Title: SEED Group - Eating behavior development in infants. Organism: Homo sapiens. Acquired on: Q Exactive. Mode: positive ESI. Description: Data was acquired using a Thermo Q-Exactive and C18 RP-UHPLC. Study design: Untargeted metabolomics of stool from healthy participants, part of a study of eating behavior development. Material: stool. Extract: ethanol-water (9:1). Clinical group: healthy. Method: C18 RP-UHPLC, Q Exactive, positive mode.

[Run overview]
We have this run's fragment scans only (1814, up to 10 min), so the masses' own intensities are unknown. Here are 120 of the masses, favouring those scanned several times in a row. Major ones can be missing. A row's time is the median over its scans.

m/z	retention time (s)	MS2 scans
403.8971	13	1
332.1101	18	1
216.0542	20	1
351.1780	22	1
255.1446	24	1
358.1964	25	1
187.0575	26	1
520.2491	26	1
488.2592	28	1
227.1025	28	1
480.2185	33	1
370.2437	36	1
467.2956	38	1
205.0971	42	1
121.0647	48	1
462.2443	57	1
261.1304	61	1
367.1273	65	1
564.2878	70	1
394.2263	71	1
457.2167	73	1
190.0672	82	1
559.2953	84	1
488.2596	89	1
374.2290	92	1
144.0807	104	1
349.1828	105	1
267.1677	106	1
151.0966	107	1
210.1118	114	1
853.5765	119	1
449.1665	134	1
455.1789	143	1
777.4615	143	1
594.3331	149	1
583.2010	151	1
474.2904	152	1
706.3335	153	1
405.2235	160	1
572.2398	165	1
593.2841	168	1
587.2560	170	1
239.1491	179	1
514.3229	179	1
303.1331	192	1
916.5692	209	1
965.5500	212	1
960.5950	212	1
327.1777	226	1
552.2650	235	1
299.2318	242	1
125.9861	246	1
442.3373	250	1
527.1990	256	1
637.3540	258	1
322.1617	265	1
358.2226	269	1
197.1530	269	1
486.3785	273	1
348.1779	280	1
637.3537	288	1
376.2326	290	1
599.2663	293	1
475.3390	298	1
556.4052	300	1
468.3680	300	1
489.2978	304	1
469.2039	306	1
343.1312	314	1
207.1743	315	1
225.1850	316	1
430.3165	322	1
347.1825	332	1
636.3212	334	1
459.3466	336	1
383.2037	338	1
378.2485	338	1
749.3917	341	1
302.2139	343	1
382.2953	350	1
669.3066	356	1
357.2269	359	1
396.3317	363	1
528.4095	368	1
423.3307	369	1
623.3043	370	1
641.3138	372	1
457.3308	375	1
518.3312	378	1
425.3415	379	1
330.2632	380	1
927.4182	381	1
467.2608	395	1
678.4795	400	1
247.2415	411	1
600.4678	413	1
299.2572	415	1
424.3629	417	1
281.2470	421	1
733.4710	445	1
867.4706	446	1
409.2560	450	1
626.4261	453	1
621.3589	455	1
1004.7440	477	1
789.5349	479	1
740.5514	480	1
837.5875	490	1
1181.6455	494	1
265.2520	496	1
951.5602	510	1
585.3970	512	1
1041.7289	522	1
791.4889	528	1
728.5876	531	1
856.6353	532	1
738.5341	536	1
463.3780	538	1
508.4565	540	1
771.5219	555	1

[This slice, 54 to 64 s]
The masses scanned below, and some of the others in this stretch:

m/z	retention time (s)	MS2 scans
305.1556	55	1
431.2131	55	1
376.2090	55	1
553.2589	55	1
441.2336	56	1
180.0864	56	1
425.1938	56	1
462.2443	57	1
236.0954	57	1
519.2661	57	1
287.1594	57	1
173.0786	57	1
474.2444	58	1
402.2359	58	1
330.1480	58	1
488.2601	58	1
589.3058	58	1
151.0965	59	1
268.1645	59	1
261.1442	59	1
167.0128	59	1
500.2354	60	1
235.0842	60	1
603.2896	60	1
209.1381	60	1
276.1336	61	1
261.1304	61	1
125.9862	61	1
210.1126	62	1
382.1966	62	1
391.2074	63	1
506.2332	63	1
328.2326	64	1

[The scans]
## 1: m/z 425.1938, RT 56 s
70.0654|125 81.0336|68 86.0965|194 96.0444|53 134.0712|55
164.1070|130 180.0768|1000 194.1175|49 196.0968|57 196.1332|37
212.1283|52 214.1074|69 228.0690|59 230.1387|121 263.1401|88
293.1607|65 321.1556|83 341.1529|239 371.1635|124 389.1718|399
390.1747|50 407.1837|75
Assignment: Tentative composition C20H29N2O8+. This scan alone may not settle the call.

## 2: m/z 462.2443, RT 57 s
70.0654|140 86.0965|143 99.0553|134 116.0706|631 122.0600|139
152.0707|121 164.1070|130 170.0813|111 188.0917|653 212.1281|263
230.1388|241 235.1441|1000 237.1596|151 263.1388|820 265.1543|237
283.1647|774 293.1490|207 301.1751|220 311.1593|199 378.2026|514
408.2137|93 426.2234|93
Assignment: C20H36N3O9+; most likely C20H35N3O9 as [M+H]+. No structure assigned.
Assigned peaks:
  m/z 70.0654 C4H8N+
  m/z 86.0965 C5H12N+
  m/z 99.0553 C4H7N2O+
  m/z 116.0706 C5H10NO2+
  m/z 122.0600 C7H8NO+
  m/z 152.0707 C8H10NO2+
  m/z 164.1070 C10H14NO+
  m/z 170.0813 C8H12NO3+
  m/z 188.0917 C8H14NO4+
  m/z 212.1281 C11H18NO3+
  m/z 230.1388 C11H20NO4+
  m/z 235.1441 C13H19N2O2+
  m/z 237.1596 C13H21N2O2+
  m/z 265.1543 C14H21N2O3+ loss of C6H15NO6
  m/z 283.1647 C14H23N2O4+ loss of C6H13NO5
  m/z 301.1751 C14H25N2O5+ loss of C6H11NO4
  m/z 311.1593 C15H23N2O5+ loss of C5H13NO4
  m/z 378.2026 C19H28N3O5+
  m/z 408.2137 C20H30N3O6+ loss of 3 H2O
  m/z 426.2234 C20H32N3O7+ loss of 2 H2O
Possible structures for C20H35N3O9 [M+H]+ (probability):
  CC(C)CC(NC(=O)C(C)NCC(=O)C(O)C(O)C(O)CO)C(=O)N1CCCC1C(=O)O (in silico): 0.07
  CCC(C)C(NC(=O)C(C)NCC(=O)C(O)C(O)C(O)CO)C(=O)N1CCCC1C(=O)O (in silico): 0.05
  none of these: 0.88

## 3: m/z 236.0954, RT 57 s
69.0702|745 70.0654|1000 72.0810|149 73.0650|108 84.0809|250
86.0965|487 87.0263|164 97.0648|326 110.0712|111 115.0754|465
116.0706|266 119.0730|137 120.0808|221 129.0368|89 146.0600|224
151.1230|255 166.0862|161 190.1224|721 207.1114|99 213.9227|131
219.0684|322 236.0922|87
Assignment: Tentative composition C9H18NO4S+. The call may need more than this one scan.
Assigned peaks:
  m/z 69.0702 C5H9+ loss of C4H9NO4S
  m/z 70.0654 C4H8N+ loss of C5H10O4S
  m/z 72.0810 C4H10N+ loss of C5H8O4S
  m/z 73.0650 C4H9O+ loss of C5H9NO3S
  m/z 84.0809 C5H10N+ loss of C4H8O4S
  m/z 86.0965 C5H12N+ loss of C4H6O4S
  m/z 87.0263 C4H7S+ loss of C5H11NO4
  m/z 97.0648 C6H9O+ loss of C3H9NO3S
  m/z 115.0754 C6H11O2+ loss of C3H7NO2S
  m/z 116.0706 C5H10NO2+ loss of C4H8O2S
  m/z 119.0730 C8H9N+•
  m/z 120.0808 C8H10N+
  m/z 129.0368 C6H9OS+ loss of C3H9NO3
  m/z 146.0600 C9H8NO+
  m/z 166.0862 C9H12NO2+
  m/z 219.0684 C9H15O4S+ loss of NH3
  m/z 236.0922 C9H18NO4S+ (precursor)
Possible structures for C9H17NO4S [M+H]+ (probability):
  6-(2-amino-2-carboxyethyl)sulfanylhexanoic acid, NC(CSCCCCCC(=O)O)C(=O)O: 0.26
  none of these: 0.74

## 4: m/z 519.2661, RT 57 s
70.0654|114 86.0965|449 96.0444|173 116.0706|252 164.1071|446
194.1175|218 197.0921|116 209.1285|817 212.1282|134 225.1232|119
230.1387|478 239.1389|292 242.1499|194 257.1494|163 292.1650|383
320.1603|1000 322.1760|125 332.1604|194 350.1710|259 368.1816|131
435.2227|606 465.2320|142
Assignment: Low-mass fragments fit 164.1071 C10H14NO+, 116.0706 C5H10NO2+, 96.0444 C5H6NO+, 86.0965 C5H12N+, 70.0654 C4H8N+. Commonly read as 86.0965 (leucine or isoleucine immonium), though other structures fit.

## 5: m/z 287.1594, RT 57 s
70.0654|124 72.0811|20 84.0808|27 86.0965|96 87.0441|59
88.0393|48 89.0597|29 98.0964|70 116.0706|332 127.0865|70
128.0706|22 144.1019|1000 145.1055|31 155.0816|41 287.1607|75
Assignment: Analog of H-Ile-Pro-OH (CCC(C)C(N)C(=O)N1CCCC1C(=O)O); mass difference +58.0055, +C2H2O2. Likely C13H22N2O5, observed as [M+H]+. The formula is firmer than the structure.
Assigned peaks:
  m/z 70.0654 C4H8N+
  m/z 72.0811 C4H10N+
  m/z 86.0965 C5H12N+
  m/z 116.0706 C5H10NO2+ loss of C8H13NO3
  m/z 128.0706 C6H10NO2+ loss of C7H13NO3
  m/z 144.1019 C7H14NO2+ loss of C6H9NO3
  m/z 287.1607 C13H23N2O5+ (precursor)

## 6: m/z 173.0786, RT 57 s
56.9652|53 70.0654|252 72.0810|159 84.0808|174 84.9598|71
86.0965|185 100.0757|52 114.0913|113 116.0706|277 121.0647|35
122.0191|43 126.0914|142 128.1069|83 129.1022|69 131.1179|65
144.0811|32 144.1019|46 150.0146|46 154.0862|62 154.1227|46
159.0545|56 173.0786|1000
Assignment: Low-mass fragments fit 116.0706 C5H10NO2+, 100.0757 C5H10NO+, 70.0654 C4H8N+. Commonly read as 70.0654 (proline immonium), though other structures fit.

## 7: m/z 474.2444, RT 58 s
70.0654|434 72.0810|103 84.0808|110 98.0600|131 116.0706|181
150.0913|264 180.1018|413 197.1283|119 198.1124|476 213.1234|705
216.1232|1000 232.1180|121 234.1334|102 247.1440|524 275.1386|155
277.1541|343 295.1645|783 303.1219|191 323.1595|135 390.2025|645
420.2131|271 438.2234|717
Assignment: C21H36N3O9+; most likely C21H35N3O9 as [M+H]+. No structure assigned.
Assigned peaks:
  m/z 70.0654 C4H8N+
  m/z 72.0810 C4H10N+
  m/z 84.0808 C5H10N+
  m/z 98.0600 C5H8NO+
  m/z 116.0706 C5H10NO2+
  m/z 150.0913 C9H12NO+
  m/z 180.1018 C10H14NO2+
  m/z 197.1283 C10H17N2O2+
  m/z 198.1124 C10H16NO3+
  m/z 213.1234 C10H17N2O3+
  m/z 216.1232 C10H18NO4+
  m/z 232.1180 C10H18NO5+
  m/z 234.1334 C10H20NO5+
  m/z 247.1440 C14H19N2O2+
  m/z 277.1541 C15H21N2O3+ loss of C6H15NO6
  m/z 295.1645 C15H23N2O4+ loss of C6H13NO5
  m/z 323.1595 C16H23N2O5+ loss of C5H13NO4
  m/z 390.2025 C20H28N3O5+
  m/z 420.2131 C21H30N3O6+ loss of 3 H2O
  m/z 438.2234 C21H32N3O7+ loss of 2 H2O
Possible structures for C21H35N3O9 [M+H]+ (probability):
  CC(C)C(NCC(=O)C(O)C(O)C(O)CO)C(=O)N1CCCC1C(=O)N1CCCC1C(=O)O (in silico): 0.21
  none of these: 0.79

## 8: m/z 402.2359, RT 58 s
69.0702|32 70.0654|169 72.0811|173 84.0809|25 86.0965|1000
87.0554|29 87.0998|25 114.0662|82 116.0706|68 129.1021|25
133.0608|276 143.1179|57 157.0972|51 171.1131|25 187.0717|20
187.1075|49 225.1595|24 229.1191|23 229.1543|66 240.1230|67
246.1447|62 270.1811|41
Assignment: C17H32N5O6+; most likely C17H31N5O6 as [M+H]+. No structure assigned.
Assigned peaks:
  m/z 70.0654 C4H8N+
  m/z 72.0811 C4H10N+
  m/z 86.0965 C5H12N+
  m/z 114.0662 C4H8N3O+
  m/z 116.0706 C5H10NO2+
  m/z 133.0608 C4H9N2O3+
  m/z 143.1179 C7H15N2O+
  m/z 157.0972 C7H13N2O2+
  m/z 187.1075 C8H15N2O3+
  m/z 229.1543 C11H21N2O3+ loss of C6H11N3O3
  m/z 240.1230 C12H18NO4+ loss of C5H14N4O2
  m/z 246.1447 C10H20N3O4+ loss of C7H12N2O2
  m/z 270.1811 C13H24N3O3+ loss of C4H8N2O3

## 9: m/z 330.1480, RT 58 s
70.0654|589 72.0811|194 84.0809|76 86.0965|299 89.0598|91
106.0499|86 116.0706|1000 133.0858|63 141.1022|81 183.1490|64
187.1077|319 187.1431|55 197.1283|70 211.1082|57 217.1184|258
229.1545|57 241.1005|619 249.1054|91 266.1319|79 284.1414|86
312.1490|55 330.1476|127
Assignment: C14H24N3O4S+; most likely C14H23N3O4S as [M+H]+. No structure assigned.
Assigned peaks:
  m/z 70.0654 C4H8N+
  m/z 72.0811 C4H10N+
  m/z 84.0809 C5H10N+
  m/z 86.0965 C5H12N+
  m/z 106.0499 C3H8NO3+
  m/z 116.0706 C5H10NO2+
  m/z 141.1022 C7H13N2O+ loss of C7H11NO3S
  m/z 183.1490 C10H19N2O+ loss of C4H5NO3S
  m/z 187.1077 C8H15N2O3+ loss of C6H9NOS
  m/z 187.1431 C9H19N2O2+ loss of C5H5NO2S
  m/z 197.1283 C10H17N2O2+ loss of C4H7NO2S
  m/z 211.1082 C10H15N2O3+ loss of C4H9NOS
  m/z 217.1184 C9H17N2O4+ loss of C5H7NS
  m/z 229.1545 C11H21N2O3+ loss of C3H3NOS
  m/z 241.1005 C11H17N2O2S+ loss of C3H7NO2
  m/z 249.1054 C13H17N2OS+
  m/z 266.1319 C13H20N3OS+ loss of CH2O2 + H2O
  m/z 284.1414 C13H22N3O2S+ loss of CH2O2
  m/z 330.1476 C14H24N3O4S+ (precursor)

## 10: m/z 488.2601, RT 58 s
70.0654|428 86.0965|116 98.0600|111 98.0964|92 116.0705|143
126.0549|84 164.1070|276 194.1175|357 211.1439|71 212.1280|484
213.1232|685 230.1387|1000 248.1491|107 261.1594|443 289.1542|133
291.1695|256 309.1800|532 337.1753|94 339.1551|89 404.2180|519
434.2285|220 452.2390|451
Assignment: C22H38N3O9+; most likely C22H37N3O9 as [M+H]+. No structure assigned.
Assigned peaks:
  m/z 70.0654 C4H8N+
  m/z 86.0965 C5H12N+
  m/z 98.0600 C5H8NO+
  m/z 98.0964 C6H12N+
  m/z 116.0705 C5H10NO2+
  m/z 126.0549 C6H8NO2+
  m/z 164.1070 C10H14NO+
  m/z 194.1175 C11H16NO2+
  m/z 211.1439 C11H19N2O2+
  m/z 212.1280 C11H18NO3+
  m/z 213.1232 C10H17N2O3+
  m/z 230.1387 C11H20NO4+
  m/z 248.1491 C11H22NO5+
  m/z 261.1594 C15H21N2O2+
  m/z 291.1695 C16H23N2O3+ loss of C6H15NO6
  m/z 309.1800 C16H25N2O4+ loss of C6H13NO5
  m/z 337.1753 C17H25N2O5+ loss of C5H13NO4
  m/z 339.1551 C16H23N2O6+ loss of C6H15NO3
  m/z 404.2180 C21H30N3O5+
  m/z 434.2285 C22H32N3O6+ loss of 3 H2O
  m/z 452.2390 C22H34N3O7+ loss of 2 H2O
Possible structures for C22H37N3O9 [M+H]+ (probability):
  CC(C)CC(NCC(=O)C(O)C(O)C(O)CO)C(=O)N1CCCC1C(=O)N1CCCC1C(=O)O (in silico): 0.09
  CCC(C)C(NCC(=O)C(O)C(O)C(O)CO)C(=O)N1CCCC1C(=O)N1CCCC1C(=O)O (in silico): 0.05
  none of these: 0.86

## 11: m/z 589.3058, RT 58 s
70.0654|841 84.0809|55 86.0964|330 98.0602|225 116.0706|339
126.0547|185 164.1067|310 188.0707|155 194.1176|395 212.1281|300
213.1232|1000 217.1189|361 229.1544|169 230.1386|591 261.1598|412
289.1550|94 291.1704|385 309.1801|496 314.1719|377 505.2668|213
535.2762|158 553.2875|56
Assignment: C26H45N4O11+; most likely C26H44N4O11 as [M+H]+. No structure assigned.
Assigned peaks:
  m/z 70.0654 C4H8N+
  m/z 84.0809 C5H10N+
  m/z 86.0964 C5H12N+
  m/z 98.0602 C5H8NO+
  m/z 116.0706 C5H10NO2+
  m/z 126.0547 C6H8NO2+
  m/z 164.1067 C10H14NO+
  m/z 188.0707 C11H10NO2+
  m/z 194.1176 C11H16NO2+
  m/z 212.1281 C11H18NO3+
  m/z 213.1232 C10H17N2O3+
  m/z 217.1189 C9H17N2O4+
  m/z 229.1544 C11H21N2O3+
  m/z 230.1386 C11H20NO4+
  m/z 261.1598 C15H21N2O2+
  m/z 289.1550 C16H21N2O3+
  m/z 291.1704 C16H23N2O3+
  m/z 309.1801 C16H25N2O4+
  m/z 314.1719 C14H24N3O5+
  m/z 535.2762 C26H39N4O8+ loss of 3 H2O
  m/z 553.2875 C26H41N4O9+ loss of 2 H2O

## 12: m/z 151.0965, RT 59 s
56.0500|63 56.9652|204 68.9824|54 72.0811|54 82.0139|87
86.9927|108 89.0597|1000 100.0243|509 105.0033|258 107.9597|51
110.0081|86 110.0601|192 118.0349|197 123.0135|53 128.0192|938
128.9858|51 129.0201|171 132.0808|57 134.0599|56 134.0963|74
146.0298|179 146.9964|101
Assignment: Likely Triethylene glycol, OCCOCCOCCO (C6H14O4, [M+H]+). Some main peaks are unassigned, so the spectrum may be mixed.

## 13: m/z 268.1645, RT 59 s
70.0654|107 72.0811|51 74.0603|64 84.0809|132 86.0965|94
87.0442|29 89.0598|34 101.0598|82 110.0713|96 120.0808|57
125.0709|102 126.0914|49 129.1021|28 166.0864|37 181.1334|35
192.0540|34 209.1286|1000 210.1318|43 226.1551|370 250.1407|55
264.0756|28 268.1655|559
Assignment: C13H22N3O3+; most likely C13H21N3O3 as [M+H]+. No structure assigned. Likely class: Carboxylic acids and derivatives.
Assigned peaks:
  m/z 70.0654 C4H8N+ loss of C9H14N2O3
  m/z 72.0811 C4H10N+ loss of C9H12N2O3
  m/z 74.0603 C3H8NO+ loss of C10H14N2O2
  m/z 84.0809 C5H10N+ loss of C8H12N2O3
  m/z 86.0965 C5H12N+ loss of C8H10N2O3
  m/z 101.0598 C5H9O2+ loss of C8H13N3O
  m/z 110.0713 C5H8N3+ loss of C8H14O3
  m/z 120.0808 C8H10N+ loss of C5H12N2O3
  m/z 125.0709 C6H9N2O+ loss of C7H13NO2
  m/z 126.0914 C7H12NO+ loss of C6H10N2O2
  m/z 209.1286 C11H17N2O2+ loss of C2H5NO
  m/z 226.1551 C11H20N3O2+ loss of C2H2O
  m/z 268.1655 C13H22N3O3+ (precursor)
Possible structures for C13H21N3O3 [M+H]+ (probability):
  CC(=O)NCCCCC1NC(=O)C2CCCN2C1=O (in silico): 0.21
  none of these: 0.79

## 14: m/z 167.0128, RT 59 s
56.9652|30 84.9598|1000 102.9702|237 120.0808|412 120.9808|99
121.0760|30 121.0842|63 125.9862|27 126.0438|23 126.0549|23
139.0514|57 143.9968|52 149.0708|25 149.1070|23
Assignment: Reads as calcium adduct ion (CaC5H7N2O2+).

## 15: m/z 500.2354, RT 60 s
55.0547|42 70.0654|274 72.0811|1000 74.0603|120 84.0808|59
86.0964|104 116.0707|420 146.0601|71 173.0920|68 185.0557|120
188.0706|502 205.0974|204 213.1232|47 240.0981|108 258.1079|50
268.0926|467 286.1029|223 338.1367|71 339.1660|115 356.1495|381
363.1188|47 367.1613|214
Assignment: Tentative composition C21H34N5O9+.
Assigned peaks:
  m/z 55.0547 C4H7+
  m/z 70.0654 C4H8N+
  m/z 72.0811 C4H10N+
  m/z 74.0603 C3H8NO+
  m/z 84.0808 C5H10N+
  m/z 86.0964 C5H12N+
  m/z 116.0707 C5H10NO2+
  m/z 146.0601 C9H8NO+
  m/z 173.0920 C7H13N2O3+
  m/z 185.0557 C7H9N2O4+
  m/z 188.0706 C11H10NO2+
  m/z 205.0974 C11H13N2O2+
  m/z 213.1232 C10H17N2O3+
  m/z 240.0981 C10H14N3O4+
  m/z 258.1079 C10H16N3O5+
  m/z 268.0926 C11H14N3O5+
  m/z 286.1029 C11H16N3O6+
  m/z 367.1613 C16H23N4O6+ loss of C5H11NO3

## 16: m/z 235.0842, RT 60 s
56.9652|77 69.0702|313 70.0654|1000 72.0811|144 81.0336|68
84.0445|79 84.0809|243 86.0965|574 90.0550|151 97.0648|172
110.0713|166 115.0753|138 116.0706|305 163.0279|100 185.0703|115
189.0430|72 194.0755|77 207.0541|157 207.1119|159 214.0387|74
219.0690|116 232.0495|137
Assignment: Tentative composition C10H16KN2O2+. This ion alone may not settle the call.
Assigned peaks:
  m/z 69.0702 C5H9+ loss of C5H7KN2O2
  m/z 70.0654 C4H8N+ loss of C6H8KNO2
  m/z 72.0811 C4H10N+ loss of C6H6KNO2
  m/z 81.0336 C5H5O+ loss of C5H11KN2O
  m/z 84.0445 C4H6NO+ loss of C6H10KNO
  m/z 84.0809 C5H10N+ loss of C5H6KNO2
  m/z 86.0965 C5H12N+ loss of C5H4KNO2
  m/z 90.0550 C3H8NO2+ loss of C7H8KN
  m/z 97.0648 C6H9O+ loss of C4H7KN2O
  m/z 115.0753 C6H11O2+ loss of C4H5KN2
  m/z 116.0706 C5H10NO2+ loss of C5H6KN
  m/z 189.0430 C8H10KN2O+ loss of C2H6O

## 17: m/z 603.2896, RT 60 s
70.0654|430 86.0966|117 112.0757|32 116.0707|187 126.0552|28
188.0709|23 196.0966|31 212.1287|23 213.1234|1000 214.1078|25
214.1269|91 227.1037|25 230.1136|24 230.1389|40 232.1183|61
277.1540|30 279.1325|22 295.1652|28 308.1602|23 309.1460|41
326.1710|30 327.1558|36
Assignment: Tentative formulas, best first: C31H43N2O10+, score 0.12. Low-mass fragments fit 116.0707 C5H10NO2+, 86.0966 C5H12N+, 70.0654 C4H8N+. Commonly read as 70.0654 (proline immonium), though other structures fit.

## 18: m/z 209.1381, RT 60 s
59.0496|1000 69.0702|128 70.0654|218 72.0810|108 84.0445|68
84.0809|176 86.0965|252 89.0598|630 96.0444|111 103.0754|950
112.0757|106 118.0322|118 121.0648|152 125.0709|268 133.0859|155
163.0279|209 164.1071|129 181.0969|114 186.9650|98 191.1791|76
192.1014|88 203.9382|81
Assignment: Low-mass fragments fit 164.1071 C10H14NO+, 125.0709 C6H9N2O+, 112.0757 C6H10NO+, 103.0754 C5H11O2+, 96.0444 C5H6NO+, 89.0598 C4H9O2+, 86.0965 C5H12N+, 84.0809 C5H10N+, 84.0445 C4H6NO+, 72.0810 C4H10N+, 70.0654 C4H8N+, 69.0702 C5H9+, 59.0496 C3H7O+. Commonly read as 89.0598 (polyethylene glycol unit), 86.0965 (leucine or isoleucine immonium), 84.0809 (lysine or pipecolate immonium), though other structures fit.

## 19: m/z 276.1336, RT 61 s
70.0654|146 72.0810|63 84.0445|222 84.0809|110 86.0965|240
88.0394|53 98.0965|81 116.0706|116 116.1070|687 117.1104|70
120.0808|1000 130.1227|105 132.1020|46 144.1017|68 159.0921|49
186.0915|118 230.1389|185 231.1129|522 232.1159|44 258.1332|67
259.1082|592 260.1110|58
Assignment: Tentatively tryptophylalanine, CC(NC(=O)C(N)Cc1c[nH]c2ccccc12)C(=O)O or a related isomer (C14H17N3O3, [M+H]+). Likely class: Carboxylic acids and derivatives. This scan alone may not settle the call.
Assigned peaks:
  m/z 70.0654 C4H8N+
  m/z 72.0810 C4H10N+
  m/z 84.0445 C4H6NO+ loss of C10H12N2O2
  m/z 84.0809 C5H10N+ loss of C9H8N2O3
  m/z 86.0965 C5H12N+ loss of C9H6N2O3
  m/z 88.0394 C3H6NO2+ loss of C11H12N2O
  m/z 98.0965 C6H12N+ loss of C8H6N2O3
  m/z 116.0706 C5H10NO2+ loss of C9H8N2O
  m/z 116.1070 C6H14NO+ loss of C8H4N2O2
  m/z 120.0808 C8H10N+ loss of C6H8N2O3
  m/z 132.1020 C6H14NO2+ loss of C8H4N2O
  m/z 144.1017 C7H14NO2+ loss of C7H4N2O
  m/z 159.0921 C10H11N2+ loss of C4H7NO3
  m/z 186.0915 C12H12NO+ loss of C2H6N2O2
  m/z 231.1129 C13H15N2O2+ loss of CH3NO
  m/z 259.1082 C14H15N2O3+ loss of NH3

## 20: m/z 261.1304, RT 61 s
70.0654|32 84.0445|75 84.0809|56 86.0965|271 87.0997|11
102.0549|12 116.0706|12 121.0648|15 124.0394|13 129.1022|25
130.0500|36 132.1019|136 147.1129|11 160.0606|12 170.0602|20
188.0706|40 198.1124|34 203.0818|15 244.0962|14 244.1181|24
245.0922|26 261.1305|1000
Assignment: Tentative formulas, best first: C8H17N6O4+, score 0.15. Low-mass fragments fit 132.1019 C6H14NO2+, 129.1022 C6H13N2O+, 121.0648 C8H9O+, 86.0965 C5H12N+, 84.0809 C5H10N+, 84.0445 C4H6NO+. Commonly read as 86.0965 (leucine or isoleucine immonium), 84.0809 (lysine or pipecolate immonium), 84.0445 (glutamate or glutamine fragment), though other structures fit.

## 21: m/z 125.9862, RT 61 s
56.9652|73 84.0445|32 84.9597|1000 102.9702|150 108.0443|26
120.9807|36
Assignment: Reads as calcium adduct ion (CaC3H4NO2+).

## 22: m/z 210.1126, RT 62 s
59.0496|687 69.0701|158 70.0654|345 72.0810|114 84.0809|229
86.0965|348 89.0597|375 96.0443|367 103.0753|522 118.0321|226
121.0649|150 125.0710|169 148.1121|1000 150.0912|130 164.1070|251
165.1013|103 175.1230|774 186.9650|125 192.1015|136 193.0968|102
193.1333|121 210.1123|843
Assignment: C11H16NO3+; most likely C11H15NO3 as [M+H]+. No structure assigned.
Assigned peaks:
  m/z 59.0496 C3H7O+ loss of C8H9NO2
  m/z 69.0701 C5H9+ loss of C6H7NO3
  m/z 70.0654 C4H8N+ loss of C7H8O3
  m/z 72.0810 C4H10N+ loss of C7H6O3
  m/z 84.0809 C5H10N+ loss of C6H6O3
  m/z 86.0965 C5H12N+ loss of C6H4O3
  m/z 96.0443 C5H6NO+ loss of C6H10O2
  m/z 103.0753 C5H11O2+ loss of C6H5NO
  m/z 121.0649 C8H9O+ loss of C3H7NO2
  m/z 148.1121 C10H14N+ loss of CH2O3
  m/z 150.0912 C9H12NO+ loss of C2H4O2
  m/z 164.1070 C10H14NO+ loss of CH2O2
  m/z 192.1015 C11H14NO2+ loss of H2O
  m/z 210.1123 C11H16NO3+ (precursor)

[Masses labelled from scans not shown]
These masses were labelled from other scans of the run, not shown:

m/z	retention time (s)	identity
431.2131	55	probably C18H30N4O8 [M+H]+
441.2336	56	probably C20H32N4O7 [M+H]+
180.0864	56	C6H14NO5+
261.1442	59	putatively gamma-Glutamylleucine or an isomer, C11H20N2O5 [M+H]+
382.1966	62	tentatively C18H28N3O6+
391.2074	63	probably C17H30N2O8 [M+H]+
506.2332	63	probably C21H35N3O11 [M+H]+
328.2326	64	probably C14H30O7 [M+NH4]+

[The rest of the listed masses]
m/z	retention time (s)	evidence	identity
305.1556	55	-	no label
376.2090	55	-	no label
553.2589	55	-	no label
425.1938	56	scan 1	tentatively C20H29N2O8+
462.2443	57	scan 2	probably C20H35N3O9 [M+H]+
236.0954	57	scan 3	tentatively C9H18NO4S+
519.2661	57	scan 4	no label
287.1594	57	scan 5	probably C13H22N2O5 [M+H]+
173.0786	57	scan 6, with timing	probably [M+Na]+ of the molecule that gives 151.0965 (likely Triethylene glycol), usually a lab contaminant
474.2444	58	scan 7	probably C21H35N3O9 [M+H]+
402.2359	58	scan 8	probably C17H31N5O6 [M+H]+
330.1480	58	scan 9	probably C14H23N3O4S [M+H]+
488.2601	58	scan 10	probably C22H37N3O9 [M+H]+
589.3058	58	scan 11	probably C26H44N4O11 [M+H]+
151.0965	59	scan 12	likely Triethylene glycol, C6H14O4 [M+H]+ (the spectrum may be mixed), usually a lab contaminant
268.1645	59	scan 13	probably C13H21N3O3 [M+H]+
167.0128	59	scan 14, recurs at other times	probably a calcium adduct ion (perhaps background, or a peak's tail)
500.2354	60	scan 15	tentatively C21H34N5O9+
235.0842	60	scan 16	tentatively C10H16KN2O2+
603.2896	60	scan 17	no label
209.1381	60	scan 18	no label
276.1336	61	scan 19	tentatively tryptophylalanine or an isomer, C14H17N3O3 [M+H]+
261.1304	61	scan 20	no label
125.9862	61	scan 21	probably a calcium adduct ion
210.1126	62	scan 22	probably C11H15NO3 [M+H]+

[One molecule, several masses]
- At 59 s, 2 masses probably come from one molecule, likely Triethylene glycol (C6H14O4), usually a lab contaminant: 151.0965 [M+H]+ and 173.0786 [M+Na]+.